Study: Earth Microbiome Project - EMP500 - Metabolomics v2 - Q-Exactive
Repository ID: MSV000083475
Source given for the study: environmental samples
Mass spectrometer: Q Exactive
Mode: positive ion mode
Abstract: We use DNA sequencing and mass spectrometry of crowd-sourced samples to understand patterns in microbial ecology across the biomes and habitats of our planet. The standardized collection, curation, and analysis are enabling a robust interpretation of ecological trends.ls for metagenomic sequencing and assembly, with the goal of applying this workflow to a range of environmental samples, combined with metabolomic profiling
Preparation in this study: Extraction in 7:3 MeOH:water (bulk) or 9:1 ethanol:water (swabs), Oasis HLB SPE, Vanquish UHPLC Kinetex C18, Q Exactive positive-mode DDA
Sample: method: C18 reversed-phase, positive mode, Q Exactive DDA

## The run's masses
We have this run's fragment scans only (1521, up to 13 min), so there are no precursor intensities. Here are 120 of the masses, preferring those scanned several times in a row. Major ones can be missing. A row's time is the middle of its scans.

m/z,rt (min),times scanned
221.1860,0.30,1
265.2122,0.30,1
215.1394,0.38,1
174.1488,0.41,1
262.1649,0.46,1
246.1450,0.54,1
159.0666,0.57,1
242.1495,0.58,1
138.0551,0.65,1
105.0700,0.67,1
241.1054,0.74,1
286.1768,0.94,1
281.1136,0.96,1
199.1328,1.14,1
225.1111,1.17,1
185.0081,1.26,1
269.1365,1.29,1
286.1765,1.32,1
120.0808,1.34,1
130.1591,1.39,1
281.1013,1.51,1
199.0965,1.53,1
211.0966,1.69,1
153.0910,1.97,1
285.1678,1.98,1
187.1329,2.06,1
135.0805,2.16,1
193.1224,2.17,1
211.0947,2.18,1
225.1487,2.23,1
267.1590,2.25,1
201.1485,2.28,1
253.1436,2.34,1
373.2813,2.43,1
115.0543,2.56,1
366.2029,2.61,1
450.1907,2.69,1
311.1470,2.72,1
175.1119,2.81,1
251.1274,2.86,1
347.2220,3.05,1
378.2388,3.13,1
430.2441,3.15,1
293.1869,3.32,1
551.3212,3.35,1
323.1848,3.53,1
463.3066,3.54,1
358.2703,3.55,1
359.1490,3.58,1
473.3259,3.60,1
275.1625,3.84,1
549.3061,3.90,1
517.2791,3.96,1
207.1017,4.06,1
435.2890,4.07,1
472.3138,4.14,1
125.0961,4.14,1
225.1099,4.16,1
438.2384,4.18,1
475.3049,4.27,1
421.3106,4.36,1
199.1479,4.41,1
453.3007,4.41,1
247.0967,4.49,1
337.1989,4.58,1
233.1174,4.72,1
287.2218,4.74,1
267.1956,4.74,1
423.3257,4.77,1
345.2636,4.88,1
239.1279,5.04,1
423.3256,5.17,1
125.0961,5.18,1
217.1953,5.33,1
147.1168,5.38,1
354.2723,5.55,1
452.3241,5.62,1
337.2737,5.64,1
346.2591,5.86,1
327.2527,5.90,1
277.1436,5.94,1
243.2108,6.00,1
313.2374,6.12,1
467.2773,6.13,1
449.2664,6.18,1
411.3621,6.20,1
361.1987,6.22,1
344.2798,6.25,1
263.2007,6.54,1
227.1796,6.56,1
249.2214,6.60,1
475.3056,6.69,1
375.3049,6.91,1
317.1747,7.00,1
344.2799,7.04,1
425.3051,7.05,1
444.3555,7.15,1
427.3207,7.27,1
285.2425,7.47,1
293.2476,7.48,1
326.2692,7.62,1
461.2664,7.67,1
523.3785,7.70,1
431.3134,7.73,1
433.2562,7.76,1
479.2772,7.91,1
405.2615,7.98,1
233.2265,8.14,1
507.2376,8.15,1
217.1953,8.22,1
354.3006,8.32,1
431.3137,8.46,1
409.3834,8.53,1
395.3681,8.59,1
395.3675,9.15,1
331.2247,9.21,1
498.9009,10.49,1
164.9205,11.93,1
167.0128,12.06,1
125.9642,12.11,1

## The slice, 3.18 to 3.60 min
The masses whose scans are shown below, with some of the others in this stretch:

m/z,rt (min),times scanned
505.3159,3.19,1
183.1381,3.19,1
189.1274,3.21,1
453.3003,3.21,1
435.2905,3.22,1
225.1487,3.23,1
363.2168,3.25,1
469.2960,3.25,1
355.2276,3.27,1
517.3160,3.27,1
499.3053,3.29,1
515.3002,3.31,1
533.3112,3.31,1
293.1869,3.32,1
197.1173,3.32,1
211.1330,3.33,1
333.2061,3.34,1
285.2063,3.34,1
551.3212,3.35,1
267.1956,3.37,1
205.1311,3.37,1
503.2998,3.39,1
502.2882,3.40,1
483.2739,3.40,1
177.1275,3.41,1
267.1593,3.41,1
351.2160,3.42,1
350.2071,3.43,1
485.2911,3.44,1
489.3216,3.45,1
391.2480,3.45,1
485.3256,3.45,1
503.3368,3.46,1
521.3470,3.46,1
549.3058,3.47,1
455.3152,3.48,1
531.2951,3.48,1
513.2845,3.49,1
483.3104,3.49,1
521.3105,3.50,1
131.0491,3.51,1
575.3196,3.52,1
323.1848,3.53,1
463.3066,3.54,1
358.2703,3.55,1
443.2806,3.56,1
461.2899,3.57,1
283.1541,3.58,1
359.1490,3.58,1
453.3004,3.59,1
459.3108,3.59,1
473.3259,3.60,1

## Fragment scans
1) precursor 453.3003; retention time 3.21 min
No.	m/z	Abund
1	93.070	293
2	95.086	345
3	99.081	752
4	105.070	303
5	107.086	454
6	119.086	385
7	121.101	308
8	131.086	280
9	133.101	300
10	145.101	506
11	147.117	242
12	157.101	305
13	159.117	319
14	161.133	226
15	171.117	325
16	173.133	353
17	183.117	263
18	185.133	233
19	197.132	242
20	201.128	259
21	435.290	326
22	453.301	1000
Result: Ion formula C29H41O4+; adduct and structure open. Estimated probability 0.98.
Fragment ions: m/z 93.070 C7H9+; m/z 95.086 C7H11+; m/z 99.081 C6H11O+; m/z 105.070 C8H9+; m/z 107.086 C8H11+; m/z 119.086 C9H11+; m/z 157.101 C12H13+; m/z 171.117 C13H15+; m/z 183.117 C14H15+; m/z 185.133 C14H17+; m/z 197.132 C15H17+; m/z 201.128 C14H17O+; m/z 435.290 C29H39O3+; m/z 453.301 precursor

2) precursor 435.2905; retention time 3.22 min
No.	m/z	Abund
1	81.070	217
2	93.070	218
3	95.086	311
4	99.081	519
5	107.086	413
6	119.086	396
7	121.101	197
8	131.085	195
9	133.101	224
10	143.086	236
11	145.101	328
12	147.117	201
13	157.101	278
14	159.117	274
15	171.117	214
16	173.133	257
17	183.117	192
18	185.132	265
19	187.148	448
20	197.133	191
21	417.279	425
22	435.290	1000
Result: Precursor loses H2O to 417.279. By mass alone: 171.117 C13H15+, 157.101 C12H13+, 143.086 C11H11+, 119.086 C9H11+, 107.086 C8H11+, 99.081 C6H11O+, 95.086 C7H11+, 93.070 C7H9+, 81.070 C6H9+.

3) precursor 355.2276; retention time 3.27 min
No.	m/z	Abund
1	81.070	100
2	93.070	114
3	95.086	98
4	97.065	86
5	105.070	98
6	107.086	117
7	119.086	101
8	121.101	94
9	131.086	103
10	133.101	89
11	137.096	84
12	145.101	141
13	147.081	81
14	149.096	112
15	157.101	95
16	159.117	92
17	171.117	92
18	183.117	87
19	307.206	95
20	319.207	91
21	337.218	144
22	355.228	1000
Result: Likely Prorenoate, CC12CCC(=O)C=C1C1CC1C1C2CCC2(C)C1CCC2(O)CCC(=O)O (C23H32O4, [M+H-H2O]+). Estimated probability 0.80.
Fragment ions: m/z 81.070 C6H9+; m/z 93.070 C7H9+; m/z 95.086 C7H11+; m/z 97.065 C6H9O+; m/z 105.070 C8H9+; m/z 107.086 C8H11+; m/z 119.086 C9H11+; m/z 137.096 C9H13O+; m/z 147.081 C10H11O+; m/z 149.096 C10H13O+; m/z 157.101 C12H13+; m/z 171.117 C13H15+; m/z 183.117 C14H15+; m/z 307.206 C22H27O+; m/z 355.228 precursor
Candidates, with the chance of each: Prorenoate, CC12CCC(=O)C=C1C1CC1C1C2CCC2(C)C1CCC2(O)CCC(=O)O as [M+H-H2O]+: 80%; Prorenone, CC12CCC(=O)C=C1C1CC1C1C2CCC2(C)C1CCC21CCC(=O)O1 as [M+H]+: 4%; something else: 16%

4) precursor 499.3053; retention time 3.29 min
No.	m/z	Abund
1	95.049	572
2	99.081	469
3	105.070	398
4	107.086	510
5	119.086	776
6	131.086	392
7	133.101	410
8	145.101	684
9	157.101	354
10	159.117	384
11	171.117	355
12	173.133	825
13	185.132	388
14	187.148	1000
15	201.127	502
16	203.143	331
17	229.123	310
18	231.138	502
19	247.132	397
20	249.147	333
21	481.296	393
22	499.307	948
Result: Ion formula C30H43O6+; adduct and structure open. Estimated probability 1.00.
Fragment ions: m/z 95.049 C6H7O+; m/z 99.081 C6H11O+; m/z 105.070 C8H9+; m/z 107.086 C8H11+; m/z 119.086 C9H11+; m/z 157.101 C12H13+; m/z 171.117 C13H15+; m/z 185.132 C14H17+; m/z 187.148 C14H19+; m/z 201.127 C14H17O+; m/z 203.143 C14H19O+; m/z 229.123 C15H17O2+; m/z 231.138 C15H19O2+; m/z 247.132 C15H19O3+; m/z 481.296 C30H41O5+; m/z 499.307 precursor

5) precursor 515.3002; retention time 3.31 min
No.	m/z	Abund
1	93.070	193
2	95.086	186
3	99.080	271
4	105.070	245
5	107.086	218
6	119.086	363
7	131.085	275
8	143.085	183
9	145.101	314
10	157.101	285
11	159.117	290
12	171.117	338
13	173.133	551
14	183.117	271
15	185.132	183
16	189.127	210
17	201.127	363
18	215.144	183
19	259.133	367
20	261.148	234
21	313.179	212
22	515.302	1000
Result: Ion formula C30H43O7+; adduct and structure open. Estimated probability 0.99.
Fragment ions: m/z 93.070 C7H9+; m/z 95.086 C7H11+; m/z 99.080 C6H11O+; m/z 105.070 C8H9+; m/z 107.086 C8H11+; m/z 119.086 C9H11+; m/z 143.085 C11H11+; m/z 157.101 C12H13+; m/z 171.117 C13H15+; m/z 183.117 C14H15+; m/z 185.132 C14H17+; m/z 189.127 C13H17O+; m/z 201.127 C14H17O+; m/z 215.144 C15H19O+; m/z 259.133 C16H19O3+; m/z 261.148 C16H21O3+; m/z 515.302 precursor

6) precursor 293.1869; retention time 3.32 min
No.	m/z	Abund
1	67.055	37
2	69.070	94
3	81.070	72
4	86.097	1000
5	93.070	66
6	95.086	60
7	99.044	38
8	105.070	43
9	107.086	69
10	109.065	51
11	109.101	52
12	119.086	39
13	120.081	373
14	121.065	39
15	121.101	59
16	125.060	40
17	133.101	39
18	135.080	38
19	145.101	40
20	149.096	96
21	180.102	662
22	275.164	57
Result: Tentatively COC(=O)C(Cc1ccccc1)NC(=O)C(N)CC(C)C or a related isomer (C16H24N2O3, [M+H]+). Estimated probability 0.65. Class: Carboxylic acids and derivatives.
Fragment ions: m/z 69.070 C5H9+; m/z 81.070 C6H9+; m/z 86.097 C5H12N+; m/z 93.070 C7H9+; m/z 95.086 C7H11+; m/z 105.070 C8H9+; m/z 107.086 C8H11+; m/z 109.065 C7H9O+; m/z 109.101 C8H13+; m/z 120.081 C8H10N+; m/z 125.060 C7H9O2+; m/z 149.096 C10H13O+; m/z 180.102 C10H14NO2+

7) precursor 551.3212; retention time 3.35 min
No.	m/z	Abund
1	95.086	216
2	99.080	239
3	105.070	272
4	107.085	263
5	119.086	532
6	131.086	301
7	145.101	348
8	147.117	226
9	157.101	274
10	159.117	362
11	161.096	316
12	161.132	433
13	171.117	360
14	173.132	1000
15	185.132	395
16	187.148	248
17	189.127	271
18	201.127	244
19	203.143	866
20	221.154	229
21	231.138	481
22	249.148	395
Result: Ion formula C30H47O9+; adduct and structure open. Estimated probability 0.95.
Fragment ions: m/z 95.086 C7H11+; m/z 99.080 C6H11O+; m/z 105.070 C8H9+; m/z 107.085 C8H11+; m/z 119.086 C9H11+; m/z 157.101 C12H13+; m/z 161.096 C11H13O+; m/z 171.117 C13H15+; m/z 185.132 C14H17+; m/z 187.148 C14H19+; m/z 189.127 C13H17O+; m/z 201.127 C14H17O+; m/z 203.143 C14H19O+; m/z 221.154 C14H21O2+; m/z 231.138 C15H19O2+; m/z 249.148 C15H21O3+

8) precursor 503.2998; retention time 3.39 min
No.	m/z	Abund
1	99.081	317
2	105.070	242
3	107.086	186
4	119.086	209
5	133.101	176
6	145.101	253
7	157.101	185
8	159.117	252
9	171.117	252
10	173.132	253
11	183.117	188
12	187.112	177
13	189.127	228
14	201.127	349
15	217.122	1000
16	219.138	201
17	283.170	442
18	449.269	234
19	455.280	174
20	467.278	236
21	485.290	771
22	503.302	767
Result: Ion formula C29H43O7+; adduct and structure open. Estimated probability 1.00.
Fragment ions: m/z 99.081 C6H11O+; m/z 105.070 C8H9+; m/z 107.086 C8H11+; m/z 119.086 C9H11+; m/z 157.101 C12H13+; m/z 171.117 C13H15+; m/z 183.117 C14H15+; m/z 187.112 C13H15O+; m/z 189.127 C13H17O+; m/z 201.127 C14H17O+; m/z 217.122 C14H17O2+; m/z 219.138 C14H19O2+; m/z 283.170 C19H23O2+; m/z 449.269 C29H37O4+; m/z 455.280 C28H39O5+; m/z 467.278 C29H39O5+; m/z 485.290 C29H41O6+; m/z 503.302 precursor

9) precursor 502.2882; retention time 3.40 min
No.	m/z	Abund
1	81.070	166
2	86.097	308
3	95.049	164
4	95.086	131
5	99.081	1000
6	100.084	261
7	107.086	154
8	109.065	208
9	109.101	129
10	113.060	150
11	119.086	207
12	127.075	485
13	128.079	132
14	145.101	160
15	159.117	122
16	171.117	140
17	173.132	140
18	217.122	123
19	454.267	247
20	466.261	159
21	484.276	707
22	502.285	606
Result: By mass alone: 171.117 C13H15+, 127.075 C7H11O2+, 119.086 C9H11+, 113.060 C6H9O2+, 109.101 C8H13+, 109.065 C7H9O+, 107.086 C8H11+, 99.081 C6H11O+, 95.086 C7H11+, 95.049 C6H7O+, 86.097 C5H12N+, 81.070 C6H9+.

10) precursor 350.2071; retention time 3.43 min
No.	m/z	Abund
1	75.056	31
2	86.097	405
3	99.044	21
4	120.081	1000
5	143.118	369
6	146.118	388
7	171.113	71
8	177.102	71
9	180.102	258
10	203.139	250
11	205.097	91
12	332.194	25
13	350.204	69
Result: Likely formula C18H27N3O4 ([M+H]+, ion C18H28N3O4+). Estimated probability 0.97.
Fragment ions: m/z 86.097 C5H12N+; m/z 120.081 C8H10N+; m/z 143.118 C7H15N2O+; m/z 146.118 C7H16NO2+; m/z 171.113 C8H15N2O2+; m/z 177.102 C10H13N2O+; m/z 180.102 C10H14NO2+; m/z 203.139 C9H19N2O3+; m/z 205.097 C11H13N2O2+; m/z 350.204 precursor

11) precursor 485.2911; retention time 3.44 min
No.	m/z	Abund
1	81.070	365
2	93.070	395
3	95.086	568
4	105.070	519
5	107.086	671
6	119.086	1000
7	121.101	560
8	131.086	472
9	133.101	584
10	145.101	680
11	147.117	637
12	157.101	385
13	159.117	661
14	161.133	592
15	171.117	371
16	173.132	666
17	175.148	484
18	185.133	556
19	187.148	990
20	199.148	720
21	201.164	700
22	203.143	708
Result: Ion formula C29H41O6+; adduct and structure open. Estimated probability 0.96.
Fragment ions: m/z 81.070 C6H9+; m/z 93.070 C7H9+; m/z 95.086 C7H11+; m/z 105.070 C8H9+; m/z 107.086 C8H11+; m/z 119.086 C9H11+; m/z 157.101 C12H13+; m/z 171.117 C13H15+; m/z 175.148 C13H19+; m/z 185.133 C14H17+; m/z 187.148 C14H19+; m/z 199.148 C15H19+; m/z 201.164 C15H21+; m/z 203.143 C14H19O+

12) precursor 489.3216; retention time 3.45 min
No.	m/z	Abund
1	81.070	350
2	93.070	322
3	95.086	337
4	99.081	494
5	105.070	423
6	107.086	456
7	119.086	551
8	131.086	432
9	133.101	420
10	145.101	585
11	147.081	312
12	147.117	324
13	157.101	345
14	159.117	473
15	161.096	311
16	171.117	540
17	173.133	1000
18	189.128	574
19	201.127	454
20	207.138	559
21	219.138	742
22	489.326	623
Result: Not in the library, but it fragments like 11-Anhydro-16-oxoalisol A (CC(CC(O)C(O)C(C)(C)O)C1=C2C=CC3C4(C)CCC(=O)C(C)(C)C4CCC3(C)C2(C)CC1=O) offset by +1.9793 = +O -CH2. So [M+H]+ of C29H44O6. The formula is firmer than the structure.
Fragment ions: m/z 81.070 C6H9+; m/z 93.070 C7H9+; m/z 95.086 C7H11+; m/z 105.070 C8H9+; m/z 107.086 C8H11+; m/z 119.086 C9H11+; m/z 147.081 C10H11O+; m/z 157.101 C12H13+; m/z 161.096 C11H13O+; m/z 171.117 C13H15+; m/z 189.128 C13H17O+; m/z 201.127 C14H17O+; m/z 207.138 C13H19O2+; m/z 489.326 precursor

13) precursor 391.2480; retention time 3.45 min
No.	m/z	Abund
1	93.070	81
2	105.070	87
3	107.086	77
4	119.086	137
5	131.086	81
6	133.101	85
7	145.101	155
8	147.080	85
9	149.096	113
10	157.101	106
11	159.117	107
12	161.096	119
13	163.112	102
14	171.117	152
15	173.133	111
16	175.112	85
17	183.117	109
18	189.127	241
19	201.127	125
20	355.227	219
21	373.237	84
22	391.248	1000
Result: Likely formula C23H34O5 ([M+H]+, ion C23H35O5+). Estimated probability 0.94. Class: Steroids and steroid derivatives.
Fragment ions: m/z 93.070 C7H9+; m/z 105.070 C8H9+; m/z 107.086 C8H11+; m/z 119.086 C9H11+; m/z 147.080 C10H11O+; m/z 149.096 C10H13O+; m/z 157.101 C12H13+; m/z 161.096 C11H13O+; m/z 163.112 C11H15O+; m/z 171.117 C13H15+; m/z 175.112 C12H15O+; m/z 183.117 C14H15+; m/z 189.127 C13H17O+; m/z 201.127 C14H17O+; m/z 355.227 C23H31O3+; m/z 373.237 C23H33O4+; m/z 391.248 precursor

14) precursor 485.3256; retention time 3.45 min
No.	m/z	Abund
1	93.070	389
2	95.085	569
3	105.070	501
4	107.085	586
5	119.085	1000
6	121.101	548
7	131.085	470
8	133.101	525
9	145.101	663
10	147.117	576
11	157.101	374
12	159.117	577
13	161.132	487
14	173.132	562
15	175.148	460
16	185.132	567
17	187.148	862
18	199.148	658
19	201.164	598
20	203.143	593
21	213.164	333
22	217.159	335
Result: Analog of 3-O-Acetyl-16alpha-hydroxytrametenolic acid (CC(=O)OC1CCC2(C)C3=C(CCC2C1(C)C)C1(C)CC(O)C(C(CCC=C(C)C)C(=O)O)C1(C)CC3); mass difference -30.0470, -C2H6. Ion C30H45O5+, neutral C30H44O5. The link is tentative.
Fragment ions: m/z 93.070 C7H9+; m/z 95.085 C7H11+; m/z 105.070 C8H9+; m/z 107.085 C8H11+; m/z 119.085 C9H11+; m/z 157.101 C12H13+; m/z 175.148 C13H19+; m/z 185.132 C14H17+; m/z 187.148 C14H19+; m/z 199.148 C15H19+; m/z 201.164 C15H21+; m/z 213.164 C16H21+

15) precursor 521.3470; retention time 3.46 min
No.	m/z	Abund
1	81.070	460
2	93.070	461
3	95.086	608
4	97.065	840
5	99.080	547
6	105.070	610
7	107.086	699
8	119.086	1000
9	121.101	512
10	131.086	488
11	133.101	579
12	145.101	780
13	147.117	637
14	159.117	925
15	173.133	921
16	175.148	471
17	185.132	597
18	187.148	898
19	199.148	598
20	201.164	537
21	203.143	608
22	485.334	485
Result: Likely formula C30H48O7 ([M+H]+, ion C30H49O7+). Estimated probability 0.92. Class: Prenol lipids.
Fragment ions: m/z 81.070 C6H9+; m/z 93.070 C7H9+; m/z 95.086 C7H11+; m/z 97.065 C6H9O+; m/z 99.080 C6H11O+; m/z 105.070 C8H9+; m/z 107.086 C8H11+; m/z 119.086 C9H11+; m/z 175.148 C13H19+; m/z 185.132 C14H17+; m/z 187.148 C14H19+; m/z 199.148 C15H19+; m/z 201.164 C15H21+; m/z 203.143 C14H19O+

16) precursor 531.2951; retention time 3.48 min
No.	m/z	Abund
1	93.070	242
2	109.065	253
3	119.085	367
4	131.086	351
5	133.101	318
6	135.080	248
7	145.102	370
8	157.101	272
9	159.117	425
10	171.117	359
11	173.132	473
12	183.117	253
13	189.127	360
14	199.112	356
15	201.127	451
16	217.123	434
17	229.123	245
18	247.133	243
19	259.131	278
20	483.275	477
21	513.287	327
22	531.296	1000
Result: Ion formula C30H43O8+; adduct and structure open. Estimated probability 0.99.
Fragment ions: m/z 93.070 C7H9+; m/z 109.065 C7H9O+; m/z 119.085 C9H11+; m/z 135.080 C9H11O+; m/z 157.101 C12H13+; m/z 171.117 C13H15+; m/z 183.117 C14H15+; m/z 189.127 C13H17O+; m/z 199.112 C14H15O+; m/z 201.127 C14H17O+; m/z 217.123 C14H17O2+; m/z 229.123 C15H17O2+; m/z 247.133 C15H19O3+; m/z 483.275 C29H39O6+; m/z 531.296 precursor

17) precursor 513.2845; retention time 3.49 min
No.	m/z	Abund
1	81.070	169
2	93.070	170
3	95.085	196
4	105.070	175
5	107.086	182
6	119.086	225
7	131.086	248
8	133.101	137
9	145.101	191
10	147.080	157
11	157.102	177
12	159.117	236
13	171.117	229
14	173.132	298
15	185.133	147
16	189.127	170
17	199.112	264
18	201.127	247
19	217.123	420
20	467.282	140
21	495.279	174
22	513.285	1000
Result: Tentative composition C30H41O7+. Estimated probability 0.88.
Fragment ions: m/z 81.070 C6H9+; m/z 93.070 C7H9+; m/z 95.085 C7H11+; m/z 105.070 C8H9+; m/z 107.086 C8H11+; m/z 119.086 C9H11+; m/z 147.080 C10H11O+; m/z 157.102 C12H13+; m/z 171.117 C13H15+; m/z 185.133 C14H17+; m/z 189.127 C13H17O+; m/z 199.112 C14H15O+; m/z 201.127 C14H17O+; m/z 217.123 C14H17O2+; m/z 513.285 precursor

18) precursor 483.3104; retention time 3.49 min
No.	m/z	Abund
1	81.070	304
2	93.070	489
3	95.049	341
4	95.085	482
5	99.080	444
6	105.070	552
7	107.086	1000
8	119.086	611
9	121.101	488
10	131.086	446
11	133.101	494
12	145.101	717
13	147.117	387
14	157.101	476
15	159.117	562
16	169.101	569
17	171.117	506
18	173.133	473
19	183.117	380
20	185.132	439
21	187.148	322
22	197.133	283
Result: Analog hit: Alisol F 24-acetate | CC(=O)OC(C1CC(C)C2=C3CC(O)C4C5(C)CCC(=O)C(C)(C)C5CCC4(C)C3(C)CC2O1)C(C)(C)O | [M+H-H2O]+ | delta -30.0470 | -C2H6. Ion formula C30H43O5+. Treat the relationship as a lead only.
Fragment ions: m/z 81.070 C6H9+; m/z 93.070 C7H9+; m/z 95.049 C6H7O+; m/z 95.085 C7H11+; m/z 105.070 C8H9+; m/z 107.086 C8H11+; m/z 119.086 C9H11+; m/z 157.101 C12H13+; m/z 169.101 C13H13+; m/z 171.117 C13H15+; m/z 183.117 C14H15+; m/z 185.132 C14H17+; m/z 187.148 C14H19+; m/z 197.133 C15H17+

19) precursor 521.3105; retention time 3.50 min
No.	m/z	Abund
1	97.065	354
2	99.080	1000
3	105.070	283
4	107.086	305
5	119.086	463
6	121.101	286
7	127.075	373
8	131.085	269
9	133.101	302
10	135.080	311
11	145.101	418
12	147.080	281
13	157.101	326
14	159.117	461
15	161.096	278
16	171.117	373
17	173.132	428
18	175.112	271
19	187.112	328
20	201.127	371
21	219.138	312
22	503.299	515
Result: Level 4: C29H45O8+.
Fragment ions: m/z 97.065 C6H9O+; m/z 99.080 C6H11O+; m/z 105.070 C8H9+; m/z 107.086 C8H11+; m/z 119.086 C9H11+; m/z 127.075 C7H11O2+; m/z 135.080 C9H11O+; m/z 147.080 C10H11O+; m/z 157.101 C12H13+; m/z 161.096 C11H13O+; m/z 171.117 C13H15+; m/z 175.112 C12H15O+; m/z 187.112 C13H15O+; m/z 201.127 C14H17O+; m/z 219.138 C14H19O2+; m/z 503.299 C29H43O7+

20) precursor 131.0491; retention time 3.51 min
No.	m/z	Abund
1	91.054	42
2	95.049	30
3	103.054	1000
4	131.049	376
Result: Ion formula C9H7O+; adduct and structure open. Estimated probability 1.00.
Fragment ions: m/z 103.054 C8H7+; m/z 131.049 precursor
Candidates for C9H8O2 [M+H-H2O]+, with the chance of each: Cinnamic acid, O=C(O)C=Cc1ccccc1: 22%; something else: 78%

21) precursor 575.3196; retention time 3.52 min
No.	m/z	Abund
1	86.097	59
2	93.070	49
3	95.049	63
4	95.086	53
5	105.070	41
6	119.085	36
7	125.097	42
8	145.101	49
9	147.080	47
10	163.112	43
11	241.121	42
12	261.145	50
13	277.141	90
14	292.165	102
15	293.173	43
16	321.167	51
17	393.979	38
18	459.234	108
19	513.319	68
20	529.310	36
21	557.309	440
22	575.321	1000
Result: Precursor loses H2O to 557.309. By mass alone: 163.112 C11H15O+, 147.080 C10H11O+, 125.097 C8H13O+, 119.085 C9H11+, 105.070 C8H9+, 95.086 C7H11+, 95.049 C6H7O+, 93.070 C7H9+, 86.097 C5H12N+.

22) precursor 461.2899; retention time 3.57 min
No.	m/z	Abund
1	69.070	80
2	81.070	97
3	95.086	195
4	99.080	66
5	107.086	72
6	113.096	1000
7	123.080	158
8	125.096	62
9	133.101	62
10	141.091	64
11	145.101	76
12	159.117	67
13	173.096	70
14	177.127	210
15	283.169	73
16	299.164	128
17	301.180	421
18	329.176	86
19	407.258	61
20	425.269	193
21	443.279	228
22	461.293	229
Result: Ion formula C27H41O6+; adduct and structure open. Estimated probability 1.00. Class: Steroids and steroid derivatives.
Fragment ions: m/z 69.070 C5H9+; m/z 81.070 C6H9+; m/z 95.086 C7H11+; m/z 99.080 C6H11O+; m/z 107.086 C8H11+; m/z 113.096 C7H13O+; m/z 123.080 C8H11O+; m/z 125.096 C8H13O+; m/z 141.091 C8H13O2+; m/z 173.096 C12H13O+; m/z 177.127 C12H17O+; m/z 283.169 C19H23O2+; m/z 299.164 C19H23O3+; m/z 301.180 C19H25O3+; m/z 407.258 C27H35O3+; m/z 425.269 C27H37O4+; m/z 443.279 C27H39O5+; m/z 461.293 precursor

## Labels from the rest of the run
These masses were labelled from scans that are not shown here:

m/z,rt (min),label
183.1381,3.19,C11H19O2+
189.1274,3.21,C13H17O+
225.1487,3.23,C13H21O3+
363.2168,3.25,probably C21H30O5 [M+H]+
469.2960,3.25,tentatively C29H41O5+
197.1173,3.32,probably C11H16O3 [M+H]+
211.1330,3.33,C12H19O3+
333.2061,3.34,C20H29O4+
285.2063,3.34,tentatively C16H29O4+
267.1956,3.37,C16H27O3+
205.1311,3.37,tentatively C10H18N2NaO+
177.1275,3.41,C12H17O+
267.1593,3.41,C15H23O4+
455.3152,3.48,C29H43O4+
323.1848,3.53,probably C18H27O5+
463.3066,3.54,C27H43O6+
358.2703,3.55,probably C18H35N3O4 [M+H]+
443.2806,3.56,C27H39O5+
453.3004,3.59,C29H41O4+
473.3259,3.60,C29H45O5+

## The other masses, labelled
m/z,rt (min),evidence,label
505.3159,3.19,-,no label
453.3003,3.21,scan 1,C29H41O4+
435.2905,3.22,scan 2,no label
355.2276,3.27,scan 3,"likely Prorenoate, C23H32O4 [M+H-H2O]+"
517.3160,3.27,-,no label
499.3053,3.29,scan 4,C30H43O6+
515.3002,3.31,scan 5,C30H43O7+
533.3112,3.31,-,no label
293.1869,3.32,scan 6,"tentatively COC(=O)C(Cc1ccccc1)NC(=O)C(N)CC(C)C or an isomer, C16H24N2O3 [M+H]+"
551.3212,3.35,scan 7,C30H47O9+
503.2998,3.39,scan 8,C29H43O7+
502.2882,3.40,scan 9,no label
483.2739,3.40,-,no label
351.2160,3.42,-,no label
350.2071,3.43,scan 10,probably C18H27N3O4 [M+H]+
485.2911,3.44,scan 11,C29H41O6+
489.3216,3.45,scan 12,probably C29H44O6 [M+H]+
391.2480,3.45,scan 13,probably C23H34O5 [M+H]+
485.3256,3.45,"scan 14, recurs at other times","C30H45O5+ (perhaps background, or a peak's tail)"
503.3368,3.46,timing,probably [M+H-H2O]+ of the molecule that gives 521.3470 (C30H48O7)
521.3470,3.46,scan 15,probably C30H48O7 [M+H]+
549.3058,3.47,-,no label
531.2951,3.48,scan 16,C30H43O8+
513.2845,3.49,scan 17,tentatively C30H41O7+
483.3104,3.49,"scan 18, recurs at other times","C30H43O5+ (perhaps background, or a peak's tail)"
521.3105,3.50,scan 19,C29H45O8+
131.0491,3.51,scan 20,C9H7O+
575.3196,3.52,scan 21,no label
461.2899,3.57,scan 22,C27H41O6+
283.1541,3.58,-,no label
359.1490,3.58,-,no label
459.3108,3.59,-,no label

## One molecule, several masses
- At 3.46 min, 2 masses probably come from one molecule, C30H48O7: 521.3470 [M+H]+ and 503.3368 [M+H-H2O]+.